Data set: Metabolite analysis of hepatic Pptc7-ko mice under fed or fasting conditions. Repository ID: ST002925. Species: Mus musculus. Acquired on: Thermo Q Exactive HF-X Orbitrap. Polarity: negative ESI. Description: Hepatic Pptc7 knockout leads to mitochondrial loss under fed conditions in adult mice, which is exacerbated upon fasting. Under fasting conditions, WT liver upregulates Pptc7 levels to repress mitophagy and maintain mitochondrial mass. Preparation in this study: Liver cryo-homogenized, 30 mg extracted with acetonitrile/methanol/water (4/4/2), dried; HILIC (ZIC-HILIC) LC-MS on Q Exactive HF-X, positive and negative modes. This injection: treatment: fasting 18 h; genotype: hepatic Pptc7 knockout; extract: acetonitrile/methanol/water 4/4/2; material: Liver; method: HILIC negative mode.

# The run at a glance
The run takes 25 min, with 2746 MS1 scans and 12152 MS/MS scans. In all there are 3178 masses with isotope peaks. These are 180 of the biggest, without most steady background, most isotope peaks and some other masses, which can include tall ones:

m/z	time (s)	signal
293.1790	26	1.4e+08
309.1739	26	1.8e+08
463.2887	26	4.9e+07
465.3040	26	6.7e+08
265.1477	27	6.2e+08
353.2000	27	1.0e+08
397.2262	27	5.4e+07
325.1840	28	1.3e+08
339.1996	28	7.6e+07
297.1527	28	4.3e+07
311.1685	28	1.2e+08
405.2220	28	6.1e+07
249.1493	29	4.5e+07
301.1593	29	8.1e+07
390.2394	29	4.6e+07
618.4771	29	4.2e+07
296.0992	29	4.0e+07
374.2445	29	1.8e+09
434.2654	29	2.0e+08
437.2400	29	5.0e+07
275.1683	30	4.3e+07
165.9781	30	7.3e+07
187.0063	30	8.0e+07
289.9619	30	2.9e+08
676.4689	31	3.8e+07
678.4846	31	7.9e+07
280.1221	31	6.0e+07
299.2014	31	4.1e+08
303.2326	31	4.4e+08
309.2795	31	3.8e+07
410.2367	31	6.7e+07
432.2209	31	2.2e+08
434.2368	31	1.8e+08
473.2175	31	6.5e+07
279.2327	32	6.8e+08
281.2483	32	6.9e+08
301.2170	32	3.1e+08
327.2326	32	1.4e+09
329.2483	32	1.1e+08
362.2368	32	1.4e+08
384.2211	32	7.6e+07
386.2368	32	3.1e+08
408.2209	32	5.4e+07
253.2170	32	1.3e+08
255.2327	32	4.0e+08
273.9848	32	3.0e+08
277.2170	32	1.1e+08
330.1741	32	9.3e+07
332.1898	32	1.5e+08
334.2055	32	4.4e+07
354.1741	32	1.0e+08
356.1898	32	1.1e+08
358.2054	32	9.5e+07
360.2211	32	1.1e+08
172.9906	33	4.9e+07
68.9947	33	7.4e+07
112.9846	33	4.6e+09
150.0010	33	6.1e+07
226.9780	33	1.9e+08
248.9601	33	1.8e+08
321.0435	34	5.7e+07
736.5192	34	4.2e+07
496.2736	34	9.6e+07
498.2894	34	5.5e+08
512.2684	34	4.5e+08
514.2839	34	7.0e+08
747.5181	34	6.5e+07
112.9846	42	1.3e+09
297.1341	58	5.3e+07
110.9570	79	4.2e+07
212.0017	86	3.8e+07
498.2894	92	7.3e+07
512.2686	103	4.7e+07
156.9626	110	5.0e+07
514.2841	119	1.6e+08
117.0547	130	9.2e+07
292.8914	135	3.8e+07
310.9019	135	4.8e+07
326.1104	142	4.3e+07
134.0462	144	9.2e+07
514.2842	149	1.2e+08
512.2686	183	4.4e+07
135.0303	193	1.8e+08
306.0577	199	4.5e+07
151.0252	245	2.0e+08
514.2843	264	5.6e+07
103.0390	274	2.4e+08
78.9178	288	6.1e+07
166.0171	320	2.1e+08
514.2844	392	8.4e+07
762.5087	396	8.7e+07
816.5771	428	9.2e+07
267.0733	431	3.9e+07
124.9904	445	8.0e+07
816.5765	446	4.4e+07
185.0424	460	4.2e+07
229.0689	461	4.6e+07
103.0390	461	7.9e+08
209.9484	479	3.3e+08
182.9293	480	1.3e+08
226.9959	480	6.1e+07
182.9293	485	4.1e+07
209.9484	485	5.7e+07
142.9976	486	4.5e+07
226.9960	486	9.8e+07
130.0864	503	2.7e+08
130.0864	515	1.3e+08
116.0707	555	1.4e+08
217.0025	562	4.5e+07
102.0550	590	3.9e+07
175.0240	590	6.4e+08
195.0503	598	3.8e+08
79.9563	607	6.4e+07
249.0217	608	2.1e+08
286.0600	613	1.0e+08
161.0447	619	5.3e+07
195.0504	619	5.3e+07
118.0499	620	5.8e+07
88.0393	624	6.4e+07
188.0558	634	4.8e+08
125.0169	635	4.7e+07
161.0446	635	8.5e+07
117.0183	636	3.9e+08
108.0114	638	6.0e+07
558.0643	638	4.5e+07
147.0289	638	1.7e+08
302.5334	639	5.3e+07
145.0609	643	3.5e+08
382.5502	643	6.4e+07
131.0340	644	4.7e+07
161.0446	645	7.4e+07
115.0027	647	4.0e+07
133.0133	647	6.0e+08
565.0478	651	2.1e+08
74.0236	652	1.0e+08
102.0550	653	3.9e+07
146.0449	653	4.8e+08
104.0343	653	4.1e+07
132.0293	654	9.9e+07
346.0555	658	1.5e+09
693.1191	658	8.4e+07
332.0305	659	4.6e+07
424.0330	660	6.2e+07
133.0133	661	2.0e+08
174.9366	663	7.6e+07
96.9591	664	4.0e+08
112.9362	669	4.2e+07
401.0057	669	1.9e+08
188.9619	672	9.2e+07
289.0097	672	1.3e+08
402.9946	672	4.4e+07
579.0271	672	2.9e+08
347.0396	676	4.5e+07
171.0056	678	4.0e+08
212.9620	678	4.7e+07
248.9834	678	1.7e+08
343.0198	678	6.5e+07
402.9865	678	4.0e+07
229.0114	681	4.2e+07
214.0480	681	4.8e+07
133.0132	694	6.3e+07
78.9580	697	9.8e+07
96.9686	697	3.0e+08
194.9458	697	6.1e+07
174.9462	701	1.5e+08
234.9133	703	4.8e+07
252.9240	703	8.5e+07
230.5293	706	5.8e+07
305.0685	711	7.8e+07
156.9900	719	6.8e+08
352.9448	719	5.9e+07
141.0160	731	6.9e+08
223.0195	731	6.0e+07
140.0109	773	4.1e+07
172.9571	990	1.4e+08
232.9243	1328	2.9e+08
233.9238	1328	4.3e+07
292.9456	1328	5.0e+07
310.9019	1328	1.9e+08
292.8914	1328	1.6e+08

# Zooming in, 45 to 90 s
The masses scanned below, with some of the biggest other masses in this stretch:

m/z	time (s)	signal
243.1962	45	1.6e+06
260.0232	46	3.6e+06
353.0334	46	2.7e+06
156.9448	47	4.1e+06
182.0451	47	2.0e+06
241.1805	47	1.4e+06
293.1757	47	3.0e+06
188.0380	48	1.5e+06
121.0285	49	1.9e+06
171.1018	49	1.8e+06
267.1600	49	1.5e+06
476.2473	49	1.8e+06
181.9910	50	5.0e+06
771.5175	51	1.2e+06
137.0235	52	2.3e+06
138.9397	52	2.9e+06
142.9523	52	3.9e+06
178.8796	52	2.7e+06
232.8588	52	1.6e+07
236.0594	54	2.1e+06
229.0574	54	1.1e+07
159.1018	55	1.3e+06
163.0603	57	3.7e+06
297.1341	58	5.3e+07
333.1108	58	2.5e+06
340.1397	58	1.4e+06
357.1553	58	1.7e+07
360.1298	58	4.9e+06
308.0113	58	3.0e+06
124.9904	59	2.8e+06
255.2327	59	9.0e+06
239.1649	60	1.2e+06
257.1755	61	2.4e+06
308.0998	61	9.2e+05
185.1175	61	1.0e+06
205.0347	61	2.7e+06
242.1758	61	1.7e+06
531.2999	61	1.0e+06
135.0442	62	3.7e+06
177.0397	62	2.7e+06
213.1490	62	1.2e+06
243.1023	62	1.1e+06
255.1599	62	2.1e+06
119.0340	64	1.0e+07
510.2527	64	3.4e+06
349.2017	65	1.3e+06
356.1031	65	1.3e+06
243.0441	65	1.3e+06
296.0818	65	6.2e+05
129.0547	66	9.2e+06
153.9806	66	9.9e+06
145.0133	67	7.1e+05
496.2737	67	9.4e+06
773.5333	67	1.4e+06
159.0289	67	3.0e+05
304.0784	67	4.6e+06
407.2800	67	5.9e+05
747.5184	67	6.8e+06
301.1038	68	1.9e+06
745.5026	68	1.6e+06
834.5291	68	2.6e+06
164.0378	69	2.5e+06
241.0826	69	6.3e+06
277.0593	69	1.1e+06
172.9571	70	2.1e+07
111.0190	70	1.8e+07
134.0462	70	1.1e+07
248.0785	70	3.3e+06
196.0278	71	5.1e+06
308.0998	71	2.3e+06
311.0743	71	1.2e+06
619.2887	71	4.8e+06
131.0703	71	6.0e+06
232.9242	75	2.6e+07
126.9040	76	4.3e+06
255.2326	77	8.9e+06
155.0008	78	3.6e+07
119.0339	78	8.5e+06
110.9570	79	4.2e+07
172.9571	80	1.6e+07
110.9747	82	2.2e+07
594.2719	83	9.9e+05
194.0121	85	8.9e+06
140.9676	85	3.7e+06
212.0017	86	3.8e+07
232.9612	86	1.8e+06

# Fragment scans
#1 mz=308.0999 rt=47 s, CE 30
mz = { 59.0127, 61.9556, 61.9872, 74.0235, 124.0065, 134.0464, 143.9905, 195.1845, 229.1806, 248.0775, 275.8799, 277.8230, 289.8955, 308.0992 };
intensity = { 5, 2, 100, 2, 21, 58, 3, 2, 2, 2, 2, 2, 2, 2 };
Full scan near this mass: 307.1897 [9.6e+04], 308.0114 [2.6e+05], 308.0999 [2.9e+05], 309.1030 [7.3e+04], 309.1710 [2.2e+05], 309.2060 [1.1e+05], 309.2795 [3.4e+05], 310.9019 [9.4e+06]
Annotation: Best ion formula, uncertain: C12H14N5O5-.
Peaks: 59.0127 C2H3O2-; 134.0464 C5H4N5- (loss of C7H10O5); 308.0992 precursor

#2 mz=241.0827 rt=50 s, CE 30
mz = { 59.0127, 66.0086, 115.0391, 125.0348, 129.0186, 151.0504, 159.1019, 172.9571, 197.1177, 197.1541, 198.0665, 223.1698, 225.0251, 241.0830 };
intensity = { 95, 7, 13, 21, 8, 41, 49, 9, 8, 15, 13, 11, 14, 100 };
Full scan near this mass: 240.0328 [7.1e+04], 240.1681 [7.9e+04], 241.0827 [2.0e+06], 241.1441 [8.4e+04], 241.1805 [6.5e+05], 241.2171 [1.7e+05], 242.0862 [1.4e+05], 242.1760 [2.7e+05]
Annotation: Tentatively Thymidine, Cc1cn(C2CC(O)C(CO)O2)c(=O)[nH]c1=O (C10H14N2O5, [M-H]-). Class: Pyrimidine nucleosides.
Chance of each structure for C10H14N2O5 [M-H]-: Thymidine, Cc1cn(C2CC(O)C(CO)O2)c(=O)[nH]c1=O, p=0.61; COc1ccn(C2CC(O)C(CO)O2)c(=O)n1, p=0.03; something else, p=0.36
Peaks: 59.0127 C2H3O2- (loss of C8H10N2O3); 115.0391 C5H7O3- (loss of C5H6N2O2); 125.0348 C5H5N2O2- (loss of C5H8O3); 129.0186 C5H5O4- (loss of C5H8N2O); 151.0504 C7H7N2O2- (loss of C3H6O3); 241.0830 precursor

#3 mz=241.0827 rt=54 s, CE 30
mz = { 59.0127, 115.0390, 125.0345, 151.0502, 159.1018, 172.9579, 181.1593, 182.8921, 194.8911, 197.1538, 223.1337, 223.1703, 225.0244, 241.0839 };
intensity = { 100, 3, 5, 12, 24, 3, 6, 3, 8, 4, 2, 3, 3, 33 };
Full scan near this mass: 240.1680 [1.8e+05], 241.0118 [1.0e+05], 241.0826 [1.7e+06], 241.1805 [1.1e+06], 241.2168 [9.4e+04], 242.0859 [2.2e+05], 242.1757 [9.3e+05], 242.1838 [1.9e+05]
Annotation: Tentatively Thymidine, Cc1cn(C2CC(O)C(CO)O2)c(=O)[nH]c1=O (C10H14N2O5, [M-H]-).
Chance of each structure for C10H14N2O5 [M-H]-: Thymidine, Cc1cn(C2CC(O)C(CO)O2)c(=O)[nH]c1=O, p=0.61; COc1ccn(C2CC(O)C(CO)O2)c(=O)n1, p=0.03; something else, p=0.36
Peaks: 59.0127 C2H3O2- (loss of C8H10N2O3); 125.0345 C5H5N2O2- (loss of C5H8O3); 151.0502 C7H7N2O2- (loss of C3H6O3); 241.0839 precursor

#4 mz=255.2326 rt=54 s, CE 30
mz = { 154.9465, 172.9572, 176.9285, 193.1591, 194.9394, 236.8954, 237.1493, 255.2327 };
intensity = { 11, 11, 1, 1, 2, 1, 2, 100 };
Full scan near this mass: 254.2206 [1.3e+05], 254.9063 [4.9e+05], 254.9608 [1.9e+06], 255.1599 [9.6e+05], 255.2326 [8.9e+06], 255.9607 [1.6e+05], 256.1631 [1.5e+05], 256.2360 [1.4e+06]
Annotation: C16H31O2-; most likely C16H32O2 as [M-H]-. No structure assigned.

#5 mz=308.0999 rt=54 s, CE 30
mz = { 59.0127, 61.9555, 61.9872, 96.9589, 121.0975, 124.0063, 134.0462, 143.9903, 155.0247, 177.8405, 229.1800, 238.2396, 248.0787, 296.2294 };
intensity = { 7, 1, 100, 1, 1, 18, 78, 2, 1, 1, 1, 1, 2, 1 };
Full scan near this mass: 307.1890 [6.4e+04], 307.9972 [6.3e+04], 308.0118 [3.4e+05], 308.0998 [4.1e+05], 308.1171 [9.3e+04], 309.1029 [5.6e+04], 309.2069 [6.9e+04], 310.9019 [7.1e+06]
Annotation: Best ion formula, uncertain: C12H14N5O5-. The spectrum may be mixed.
Peaks: 59.0127 C2H3O2-; 134.0462 C5H4N5- (loss of C7H10O5)

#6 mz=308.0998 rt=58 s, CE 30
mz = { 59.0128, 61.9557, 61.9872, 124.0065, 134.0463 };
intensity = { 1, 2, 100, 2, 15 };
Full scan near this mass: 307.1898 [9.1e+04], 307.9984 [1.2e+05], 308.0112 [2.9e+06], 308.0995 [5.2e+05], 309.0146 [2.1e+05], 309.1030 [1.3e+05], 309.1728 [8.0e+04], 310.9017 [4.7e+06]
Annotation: Best ion formula, uncertain: C12H14N5O5-. The spectrum may be mixed.
Peaks: 134.0463 C5H4N5- (loss of C7H10O5)

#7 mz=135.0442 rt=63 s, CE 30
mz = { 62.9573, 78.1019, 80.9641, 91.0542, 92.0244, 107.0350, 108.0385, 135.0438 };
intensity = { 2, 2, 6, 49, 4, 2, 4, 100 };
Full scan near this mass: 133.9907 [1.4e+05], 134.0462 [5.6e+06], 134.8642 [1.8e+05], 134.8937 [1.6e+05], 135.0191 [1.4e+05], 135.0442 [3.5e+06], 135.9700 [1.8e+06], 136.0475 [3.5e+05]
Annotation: Losses from the precursor: CO2 to 91.0542.

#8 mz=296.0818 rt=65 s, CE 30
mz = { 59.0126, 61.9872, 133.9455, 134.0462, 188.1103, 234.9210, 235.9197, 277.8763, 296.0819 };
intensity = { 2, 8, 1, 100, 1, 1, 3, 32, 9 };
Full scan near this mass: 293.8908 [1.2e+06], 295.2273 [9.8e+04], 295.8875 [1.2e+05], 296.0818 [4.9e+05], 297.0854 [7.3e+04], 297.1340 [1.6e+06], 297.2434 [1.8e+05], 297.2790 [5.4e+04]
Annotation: [M-H]- of C11H15N5O3S; a weak lead is 5'-methylthioadenosine, CSCC1OC(n2cnc3c(N)ncnc32)C(O)C1O or something close to it.
Chance of each structure for C11H15N5O3S [M-H]-: 5'-methylthioadenosine, CSCC1OC(n2cnc3c(N)ncnc32)C(O)C1O, p=0.39; something else, p=0.61
Peaks: 134.0462 C5H4N5- (loss of C6H10O3S); 296.0819 precursor

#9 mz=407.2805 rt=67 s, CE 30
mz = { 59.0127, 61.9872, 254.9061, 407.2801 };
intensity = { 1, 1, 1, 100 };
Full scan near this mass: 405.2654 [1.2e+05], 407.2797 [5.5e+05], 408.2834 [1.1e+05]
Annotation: Best ion formula, uncertain: C24H39O5-.

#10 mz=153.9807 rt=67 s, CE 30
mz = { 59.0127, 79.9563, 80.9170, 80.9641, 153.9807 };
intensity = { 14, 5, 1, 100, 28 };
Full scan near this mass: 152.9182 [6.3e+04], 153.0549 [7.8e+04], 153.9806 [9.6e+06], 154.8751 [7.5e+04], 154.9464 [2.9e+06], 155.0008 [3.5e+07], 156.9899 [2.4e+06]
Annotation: C2H4NO5S-; most likely C2H5NO5S as [M-H]-. No structure assigned.
Chance of each structure for C2H5NO5S [M-H]-: [(Z)-2-hydroxyethenyl] N-hydroxysulfamate, O=S(=O)(NO)OC=CO, p=0.09; 2-amino-2-sulfoacetic acid, NC(C(=O)O)S(=O)(=O)O, p=0.07; 3-(aminomethyl)dioxirane-3-sulfonic acid, NCC1(S(=O)(=O)O)OO1, p=0.07; (2-amino-2-oxoethyl) hydrogen sulfate, NC(=O)COS(=O)(=O)O, p=0.06; 2-amino-1-hydroxy-2-oxoethanesulfonic acid, NC(=O)C(O)S(=O)(=O)O, p=0.04; something else, p=0.67
Peaks: 59.0127 C2H3O2- (loss of HNO3S); 80.9641 HO3S- (loss of C2H3NO2); 153.9807 precursor

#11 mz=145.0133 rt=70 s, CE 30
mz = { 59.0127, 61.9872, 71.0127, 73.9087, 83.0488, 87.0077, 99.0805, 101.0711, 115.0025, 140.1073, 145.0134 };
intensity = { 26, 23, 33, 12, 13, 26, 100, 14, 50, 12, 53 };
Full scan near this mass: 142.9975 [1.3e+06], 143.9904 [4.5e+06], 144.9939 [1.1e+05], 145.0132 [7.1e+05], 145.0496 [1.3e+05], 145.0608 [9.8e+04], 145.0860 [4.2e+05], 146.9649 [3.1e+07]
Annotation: Composition C5H5O5-; not identified further. The spectrum may be mixed.

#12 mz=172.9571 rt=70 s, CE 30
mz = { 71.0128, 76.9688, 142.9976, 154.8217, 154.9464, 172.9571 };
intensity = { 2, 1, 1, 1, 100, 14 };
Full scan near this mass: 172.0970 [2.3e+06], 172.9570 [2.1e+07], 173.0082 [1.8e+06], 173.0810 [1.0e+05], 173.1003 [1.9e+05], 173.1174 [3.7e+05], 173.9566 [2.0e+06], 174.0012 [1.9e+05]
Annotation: Likely inorganic or metal-containing ion.

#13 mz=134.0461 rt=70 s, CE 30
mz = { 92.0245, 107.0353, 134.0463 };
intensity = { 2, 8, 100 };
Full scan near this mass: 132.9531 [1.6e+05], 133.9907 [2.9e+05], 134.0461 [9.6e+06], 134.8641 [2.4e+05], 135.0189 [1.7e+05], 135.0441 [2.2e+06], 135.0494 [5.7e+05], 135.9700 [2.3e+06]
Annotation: Likely inorganic or metal-containing ion. A better scan would help confirm this.

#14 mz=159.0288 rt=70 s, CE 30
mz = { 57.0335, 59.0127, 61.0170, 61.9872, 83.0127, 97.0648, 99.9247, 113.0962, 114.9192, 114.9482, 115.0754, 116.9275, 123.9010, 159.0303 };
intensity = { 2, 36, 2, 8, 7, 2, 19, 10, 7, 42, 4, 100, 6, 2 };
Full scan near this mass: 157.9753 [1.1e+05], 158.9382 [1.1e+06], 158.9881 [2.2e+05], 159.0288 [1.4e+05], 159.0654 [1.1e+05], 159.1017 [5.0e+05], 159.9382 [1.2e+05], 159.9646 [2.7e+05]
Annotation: Composition C6H7O5-; not identified further. Some main peaks are unassigned, so the spectrum may be mixed. The spectrum may be mixed.

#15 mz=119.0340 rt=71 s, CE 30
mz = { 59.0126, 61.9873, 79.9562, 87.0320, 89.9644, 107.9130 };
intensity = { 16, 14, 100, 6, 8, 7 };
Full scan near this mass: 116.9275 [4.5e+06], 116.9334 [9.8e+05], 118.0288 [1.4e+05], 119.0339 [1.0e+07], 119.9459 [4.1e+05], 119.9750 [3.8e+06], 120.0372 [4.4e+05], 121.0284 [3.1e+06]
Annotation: Losses from the precursor: C2H4O2 to 59.0126.

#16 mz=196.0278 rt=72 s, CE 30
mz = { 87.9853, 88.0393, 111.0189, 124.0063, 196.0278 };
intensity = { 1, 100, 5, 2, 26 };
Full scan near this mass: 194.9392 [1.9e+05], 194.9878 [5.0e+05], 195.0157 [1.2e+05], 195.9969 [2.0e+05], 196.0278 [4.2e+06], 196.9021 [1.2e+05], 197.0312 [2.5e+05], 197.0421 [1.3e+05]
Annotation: Best ion formula, uncertain: C5H10NO5S-.
Chance of each structure for C5H11NO5S [M-H]-: Tauropine, CC(NCCS(=O)(=O)O)C(=O)O, p=0.47; something else, p=0.53
Peaks: 88.0393 C3H6NO2- (loss of C2H4O3S); 196.0278 precursor

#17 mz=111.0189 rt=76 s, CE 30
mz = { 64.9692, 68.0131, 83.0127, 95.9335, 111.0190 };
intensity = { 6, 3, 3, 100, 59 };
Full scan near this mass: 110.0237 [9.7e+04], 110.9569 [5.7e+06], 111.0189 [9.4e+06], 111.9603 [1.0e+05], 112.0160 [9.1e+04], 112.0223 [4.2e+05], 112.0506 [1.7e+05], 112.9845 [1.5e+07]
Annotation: Likely inorganic or metal-containing ion.

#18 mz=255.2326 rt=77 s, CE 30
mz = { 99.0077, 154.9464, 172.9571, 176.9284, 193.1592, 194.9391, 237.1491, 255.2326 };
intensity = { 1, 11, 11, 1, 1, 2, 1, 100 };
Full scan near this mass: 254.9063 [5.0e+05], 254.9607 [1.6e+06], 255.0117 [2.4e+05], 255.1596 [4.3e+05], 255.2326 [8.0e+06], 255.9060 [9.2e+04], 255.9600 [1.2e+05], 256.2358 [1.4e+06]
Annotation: C16H31O2-; most likely C16H32O2 as [M-H]-. No structure assigned.

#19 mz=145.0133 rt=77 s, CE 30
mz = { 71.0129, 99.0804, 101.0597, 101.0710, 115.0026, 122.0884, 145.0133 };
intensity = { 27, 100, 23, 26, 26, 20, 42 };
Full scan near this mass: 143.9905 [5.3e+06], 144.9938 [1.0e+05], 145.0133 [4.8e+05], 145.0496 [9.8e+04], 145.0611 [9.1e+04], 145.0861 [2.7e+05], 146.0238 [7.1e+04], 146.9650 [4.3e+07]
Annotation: Composition C5H5O5-; not identified further. A better scan would help confirm this. The spectrum may be mixed.

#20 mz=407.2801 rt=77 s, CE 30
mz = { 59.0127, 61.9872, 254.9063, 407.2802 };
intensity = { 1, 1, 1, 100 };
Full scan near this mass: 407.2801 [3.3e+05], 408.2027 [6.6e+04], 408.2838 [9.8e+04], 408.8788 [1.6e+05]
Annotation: Best ion formula, uncertain: C24H39O5-.

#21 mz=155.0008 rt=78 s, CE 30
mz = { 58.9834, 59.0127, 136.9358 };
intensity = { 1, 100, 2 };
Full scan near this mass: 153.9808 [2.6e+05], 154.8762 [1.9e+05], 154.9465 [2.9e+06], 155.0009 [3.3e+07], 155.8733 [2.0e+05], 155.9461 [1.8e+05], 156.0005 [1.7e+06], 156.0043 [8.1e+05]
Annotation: Best ion formula, uncertain: C3H7O5S-. This ion alone may not settle the call.
Peaks: 59.0127 C2H3O2- (loss of CH4O3S)

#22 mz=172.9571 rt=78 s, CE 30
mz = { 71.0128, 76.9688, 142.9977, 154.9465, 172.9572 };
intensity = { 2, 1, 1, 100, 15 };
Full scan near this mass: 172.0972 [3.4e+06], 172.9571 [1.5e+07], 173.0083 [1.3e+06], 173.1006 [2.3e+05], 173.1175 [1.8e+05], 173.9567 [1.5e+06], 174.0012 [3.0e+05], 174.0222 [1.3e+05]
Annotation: Likely inorganic or metal-containing ion.

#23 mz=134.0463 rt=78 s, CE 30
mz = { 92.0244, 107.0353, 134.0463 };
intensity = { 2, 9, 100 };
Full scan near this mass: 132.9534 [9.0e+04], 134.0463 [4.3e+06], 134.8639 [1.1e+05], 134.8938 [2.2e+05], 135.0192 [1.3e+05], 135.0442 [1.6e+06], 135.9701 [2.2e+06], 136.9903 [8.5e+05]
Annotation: Tentatively Adenine, Nc1nc[nH]c2ncnc1-2 (C5H5N5, [M-H]-). A better scan would help confirm this.
Chance of each structure for C5H5N5 [M-H]-: Adenine, Nc1nc[nH]c2ncnc1-2, p=0.54; 1H-Pyrazolo[3,4-d]pyrimidin-4-amine, Nc1ncnc2[nH]ncc12, p=0.11; 1,6-dihydroimidazo[4,5-e][1,2,4]triazepine, C1=NNC=Nc2nc[nH]c21, p=0.03; something else, p=0.32
Peaks: 92.0244 C4H2N3- (loss of CH2N2); 107.0353 C4H3N4- (loss of HCN); 134.0463 precursor

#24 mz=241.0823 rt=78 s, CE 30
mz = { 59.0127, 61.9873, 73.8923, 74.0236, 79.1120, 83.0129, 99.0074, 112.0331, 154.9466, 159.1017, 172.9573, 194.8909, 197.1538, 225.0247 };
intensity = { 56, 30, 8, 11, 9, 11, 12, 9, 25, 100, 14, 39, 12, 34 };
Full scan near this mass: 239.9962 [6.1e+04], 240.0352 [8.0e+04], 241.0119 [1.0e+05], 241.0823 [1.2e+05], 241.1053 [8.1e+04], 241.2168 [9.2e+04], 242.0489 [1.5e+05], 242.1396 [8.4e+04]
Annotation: No annotation. The spectrum may be mixed.

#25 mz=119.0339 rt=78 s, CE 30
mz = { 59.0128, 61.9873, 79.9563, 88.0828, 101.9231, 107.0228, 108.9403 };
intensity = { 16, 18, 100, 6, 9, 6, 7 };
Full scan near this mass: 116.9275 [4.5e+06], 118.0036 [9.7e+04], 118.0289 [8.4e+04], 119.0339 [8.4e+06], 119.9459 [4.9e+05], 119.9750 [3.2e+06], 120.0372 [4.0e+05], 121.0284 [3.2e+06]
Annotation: Losses from the precursor: C2H4O2 to 59.0128.

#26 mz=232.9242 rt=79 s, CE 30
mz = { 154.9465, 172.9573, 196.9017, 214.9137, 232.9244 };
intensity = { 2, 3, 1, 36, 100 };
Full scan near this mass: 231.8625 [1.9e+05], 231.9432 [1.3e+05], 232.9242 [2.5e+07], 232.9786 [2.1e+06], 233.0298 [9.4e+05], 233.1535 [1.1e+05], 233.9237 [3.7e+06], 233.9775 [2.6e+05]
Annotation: Likely inorganic or metal-containing ion.

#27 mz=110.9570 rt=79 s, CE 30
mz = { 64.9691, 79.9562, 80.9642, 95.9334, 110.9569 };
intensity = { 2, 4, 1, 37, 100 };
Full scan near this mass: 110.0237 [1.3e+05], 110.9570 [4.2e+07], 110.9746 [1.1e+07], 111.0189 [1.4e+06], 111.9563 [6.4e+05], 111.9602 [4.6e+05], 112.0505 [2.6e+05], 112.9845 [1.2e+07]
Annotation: Likely inorganic or metal-containing ion. A better scan would help confirm this.

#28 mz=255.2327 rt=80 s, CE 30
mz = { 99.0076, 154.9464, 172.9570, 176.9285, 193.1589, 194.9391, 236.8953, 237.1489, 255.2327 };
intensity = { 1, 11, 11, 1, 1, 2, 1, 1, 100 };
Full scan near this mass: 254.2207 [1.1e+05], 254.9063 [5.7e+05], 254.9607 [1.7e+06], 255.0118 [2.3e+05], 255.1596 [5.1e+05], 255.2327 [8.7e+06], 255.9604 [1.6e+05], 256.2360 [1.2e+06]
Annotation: C16H31O2-; most likely C16H32O2 as [M-H]-. No structure assigned.

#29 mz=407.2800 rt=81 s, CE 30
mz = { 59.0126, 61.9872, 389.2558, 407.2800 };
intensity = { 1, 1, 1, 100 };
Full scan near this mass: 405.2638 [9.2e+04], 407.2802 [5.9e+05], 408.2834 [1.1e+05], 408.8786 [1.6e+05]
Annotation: Best ion formula, uncertain: C24H39O5-. A better scan would help confirm this.

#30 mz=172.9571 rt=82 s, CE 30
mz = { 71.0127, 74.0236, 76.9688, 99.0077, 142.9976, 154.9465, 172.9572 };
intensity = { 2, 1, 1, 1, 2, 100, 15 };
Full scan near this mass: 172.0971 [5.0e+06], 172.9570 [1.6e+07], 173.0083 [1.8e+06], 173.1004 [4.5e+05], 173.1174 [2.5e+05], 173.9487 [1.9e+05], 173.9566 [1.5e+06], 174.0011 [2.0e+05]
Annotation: Likely inorganic or metal-containing ion.

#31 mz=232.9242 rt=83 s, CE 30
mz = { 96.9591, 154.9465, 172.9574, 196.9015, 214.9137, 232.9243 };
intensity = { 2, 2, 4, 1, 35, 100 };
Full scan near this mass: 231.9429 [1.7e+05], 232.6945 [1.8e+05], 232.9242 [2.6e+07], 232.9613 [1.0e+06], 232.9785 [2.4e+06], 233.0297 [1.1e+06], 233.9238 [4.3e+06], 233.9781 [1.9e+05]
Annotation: Likely inorganic or metal-containing ion.

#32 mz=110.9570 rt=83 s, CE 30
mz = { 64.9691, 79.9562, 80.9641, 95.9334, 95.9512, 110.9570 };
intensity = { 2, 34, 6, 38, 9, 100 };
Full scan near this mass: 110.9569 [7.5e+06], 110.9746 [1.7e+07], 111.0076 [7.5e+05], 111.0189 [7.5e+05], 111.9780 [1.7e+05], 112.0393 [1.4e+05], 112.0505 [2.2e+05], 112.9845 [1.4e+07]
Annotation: Likely inorganic or metal-containing ion. A better scan would help confirm this. The spectrum may be mixed.

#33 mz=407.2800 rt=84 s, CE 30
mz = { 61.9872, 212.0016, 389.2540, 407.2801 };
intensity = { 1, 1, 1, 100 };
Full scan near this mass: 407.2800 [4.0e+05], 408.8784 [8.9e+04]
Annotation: Best ion formula, uncertain: C24H39O5-. A better scan would help confirm this.

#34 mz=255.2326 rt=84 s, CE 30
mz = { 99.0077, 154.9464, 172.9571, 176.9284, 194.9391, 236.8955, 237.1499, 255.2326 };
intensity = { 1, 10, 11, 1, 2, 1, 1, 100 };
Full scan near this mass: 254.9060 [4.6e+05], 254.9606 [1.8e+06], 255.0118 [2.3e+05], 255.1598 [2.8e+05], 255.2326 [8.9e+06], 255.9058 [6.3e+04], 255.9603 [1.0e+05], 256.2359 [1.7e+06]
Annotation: C16H31O2-; most likely C16H32O2 as [M-H]-. No structure assigned.

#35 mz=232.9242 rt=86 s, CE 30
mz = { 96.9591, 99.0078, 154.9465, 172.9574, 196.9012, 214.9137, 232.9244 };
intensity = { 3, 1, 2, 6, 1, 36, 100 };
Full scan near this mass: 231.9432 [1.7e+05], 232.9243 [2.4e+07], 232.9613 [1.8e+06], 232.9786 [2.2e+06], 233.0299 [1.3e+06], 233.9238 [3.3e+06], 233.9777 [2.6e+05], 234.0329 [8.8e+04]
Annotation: Likely inorganic or metal-containing ion.

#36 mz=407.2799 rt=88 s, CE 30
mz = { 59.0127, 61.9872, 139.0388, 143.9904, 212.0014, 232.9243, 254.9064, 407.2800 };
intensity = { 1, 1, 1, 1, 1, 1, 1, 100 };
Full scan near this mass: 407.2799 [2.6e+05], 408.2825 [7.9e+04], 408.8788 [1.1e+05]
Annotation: Best ion formula, uncertain: C24H39O5-. A better scan would help confirm this.

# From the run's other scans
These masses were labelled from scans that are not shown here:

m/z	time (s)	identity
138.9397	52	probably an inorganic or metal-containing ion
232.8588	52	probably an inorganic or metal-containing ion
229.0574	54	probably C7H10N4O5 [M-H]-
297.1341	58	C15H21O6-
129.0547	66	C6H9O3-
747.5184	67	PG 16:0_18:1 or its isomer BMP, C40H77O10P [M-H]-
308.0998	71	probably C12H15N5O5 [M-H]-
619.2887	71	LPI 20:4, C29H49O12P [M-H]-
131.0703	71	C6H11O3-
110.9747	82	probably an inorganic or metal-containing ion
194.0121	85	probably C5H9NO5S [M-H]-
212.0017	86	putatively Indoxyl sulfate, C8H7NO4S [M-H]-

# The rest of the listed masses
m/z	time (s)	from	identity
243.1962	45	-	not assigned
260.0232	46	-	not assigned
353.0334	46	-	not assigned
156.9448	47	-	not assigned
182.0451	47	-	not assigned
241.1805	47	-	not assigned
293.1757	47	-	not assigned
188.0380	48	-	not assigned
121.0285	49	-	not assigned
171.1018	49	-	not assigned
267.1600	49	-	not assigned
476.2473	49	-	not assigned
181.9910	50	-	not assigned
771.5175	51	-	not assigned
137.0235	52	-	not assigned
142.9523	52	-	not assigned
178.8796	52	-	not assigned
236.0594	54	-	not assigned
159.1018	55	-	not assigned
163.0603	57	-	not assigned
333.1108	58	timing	probably [M+Cl]- of the molecule that gives 297.1341 (C15H22O6)
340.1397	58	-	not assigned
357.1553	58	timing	probably [M+CH3COO]- of the molecule that gives 297.1341 (C15H22O6)
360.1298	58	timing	probably [M+NO3]- of the molecule that gives 297.1341 (C15H22O6)
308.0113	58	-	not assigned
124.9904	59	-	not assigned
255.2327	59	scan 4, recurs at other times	probably C16H32O2 [M-H]- (perhaps background, or a peak's tail)
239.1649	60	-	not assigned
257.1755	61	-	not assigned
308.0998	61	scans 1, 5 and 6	tentatively C12H14N5O5-
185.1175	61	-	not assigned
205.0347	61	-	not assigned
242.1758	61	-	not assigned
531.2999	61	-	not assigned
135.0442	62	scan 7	not assigned
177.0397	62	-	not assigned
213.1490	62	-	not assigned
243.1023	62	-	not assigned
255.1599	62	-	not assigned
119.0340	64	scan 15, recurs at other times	not assigned (perhaps background, or a peak's tail)
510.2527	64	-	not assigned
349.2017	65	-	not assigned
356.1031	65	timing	probably [M+CH3COO]- of the molecule that gives 296.0818 (tentatively 5'-methylthioadenosine or an isomer)
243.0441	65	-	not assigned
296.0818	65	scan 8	tentatively 5'-methylthioadenosine or an isomer, C11H15N5O3S [M-H]-
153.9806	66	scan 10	probably C2H5NO5S [M-H]-
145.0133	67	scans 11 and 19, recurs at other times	probably C5H5O5- (the spectrum may be mixed) (perhaps background, or a peak's tail)
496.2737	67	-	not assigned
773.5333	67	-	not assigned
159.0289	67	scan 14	probably C6H7O5- (the spectrum may be mixed)
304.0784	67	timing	probably [M+NO3]- of the molecule that gives 241.0826 (tentatively Thymidine)
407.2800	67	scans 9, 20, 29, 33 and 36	tentatively C24H39O5-
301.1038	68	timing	probably [M+CH3COO]- of the molecule that gives 241.0826 (tentatively Thymidine)
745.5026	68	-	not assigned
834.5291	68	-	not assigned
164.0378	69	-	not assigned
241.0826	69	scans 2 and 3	tentatively Thymidine, C10H14N2O5 [M-H]-
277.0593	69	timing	probably [M+Cl]- of the molecule that gives 241.0826 (tentatively Thymidine)
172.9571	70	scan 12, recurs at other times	probably an inorganic or metal-containing ion (perhaps background, or a peak's tail)
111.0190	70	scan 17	probably an inorganic or metal-containing ion
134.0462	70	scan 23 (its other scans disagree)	tentatively Adenine, C5H5N5 [M-H]-
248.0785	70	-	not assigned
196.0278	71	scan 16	tentatively C5H10NO5S-
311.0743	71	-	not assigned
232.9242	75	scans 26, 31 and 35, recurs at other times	probably an inorganic or metal-containing ion (perhaps background, or a peak's tail)
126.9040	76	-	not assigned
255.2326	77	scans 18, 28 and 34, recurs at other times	probably C16H32O2 [M-H]- (perhaps background, or a peak's tail)
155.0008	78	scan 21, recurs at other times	tentatively C3H7O5S- (perhaps background, or a peak's tail)
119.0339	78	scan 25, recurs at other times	not assigned (perhaps background, or a peak's tail)
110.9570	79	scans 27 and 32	probably an inorganic or metal-containing ion
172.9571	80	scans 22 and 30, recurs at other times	probably an inorganic or metal-containing ion (perhaps background, or a peak's tail)
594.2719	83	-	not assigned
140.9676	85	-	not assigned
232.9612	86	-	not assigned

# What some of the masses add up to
- At 58 s, 4 masses probably come from one molecule, C15H22O6: 297.1341 [M-H]-, 357.1553 [M+CH3COO]-, 333.1108 [M+Cl]- and 360.1298 [M+NO3]-.
- At 65 s, 2 masses probably come from one molecule, tentatively 5'-methylthioadenosine or an isomer (C11H15N5O3S): 296.0818 [M-H]- and 356.1031 [M+CH3COO]-.
- At 69 s, 4 masses probably come from one molecule, tentatively Thymidine (C10H14N2O5): 241.0826 [M-H]-, 301.1038 [M+CH3COO]-, 277.0593 [M+Cl]- and 304.0784 [M+NO3]-.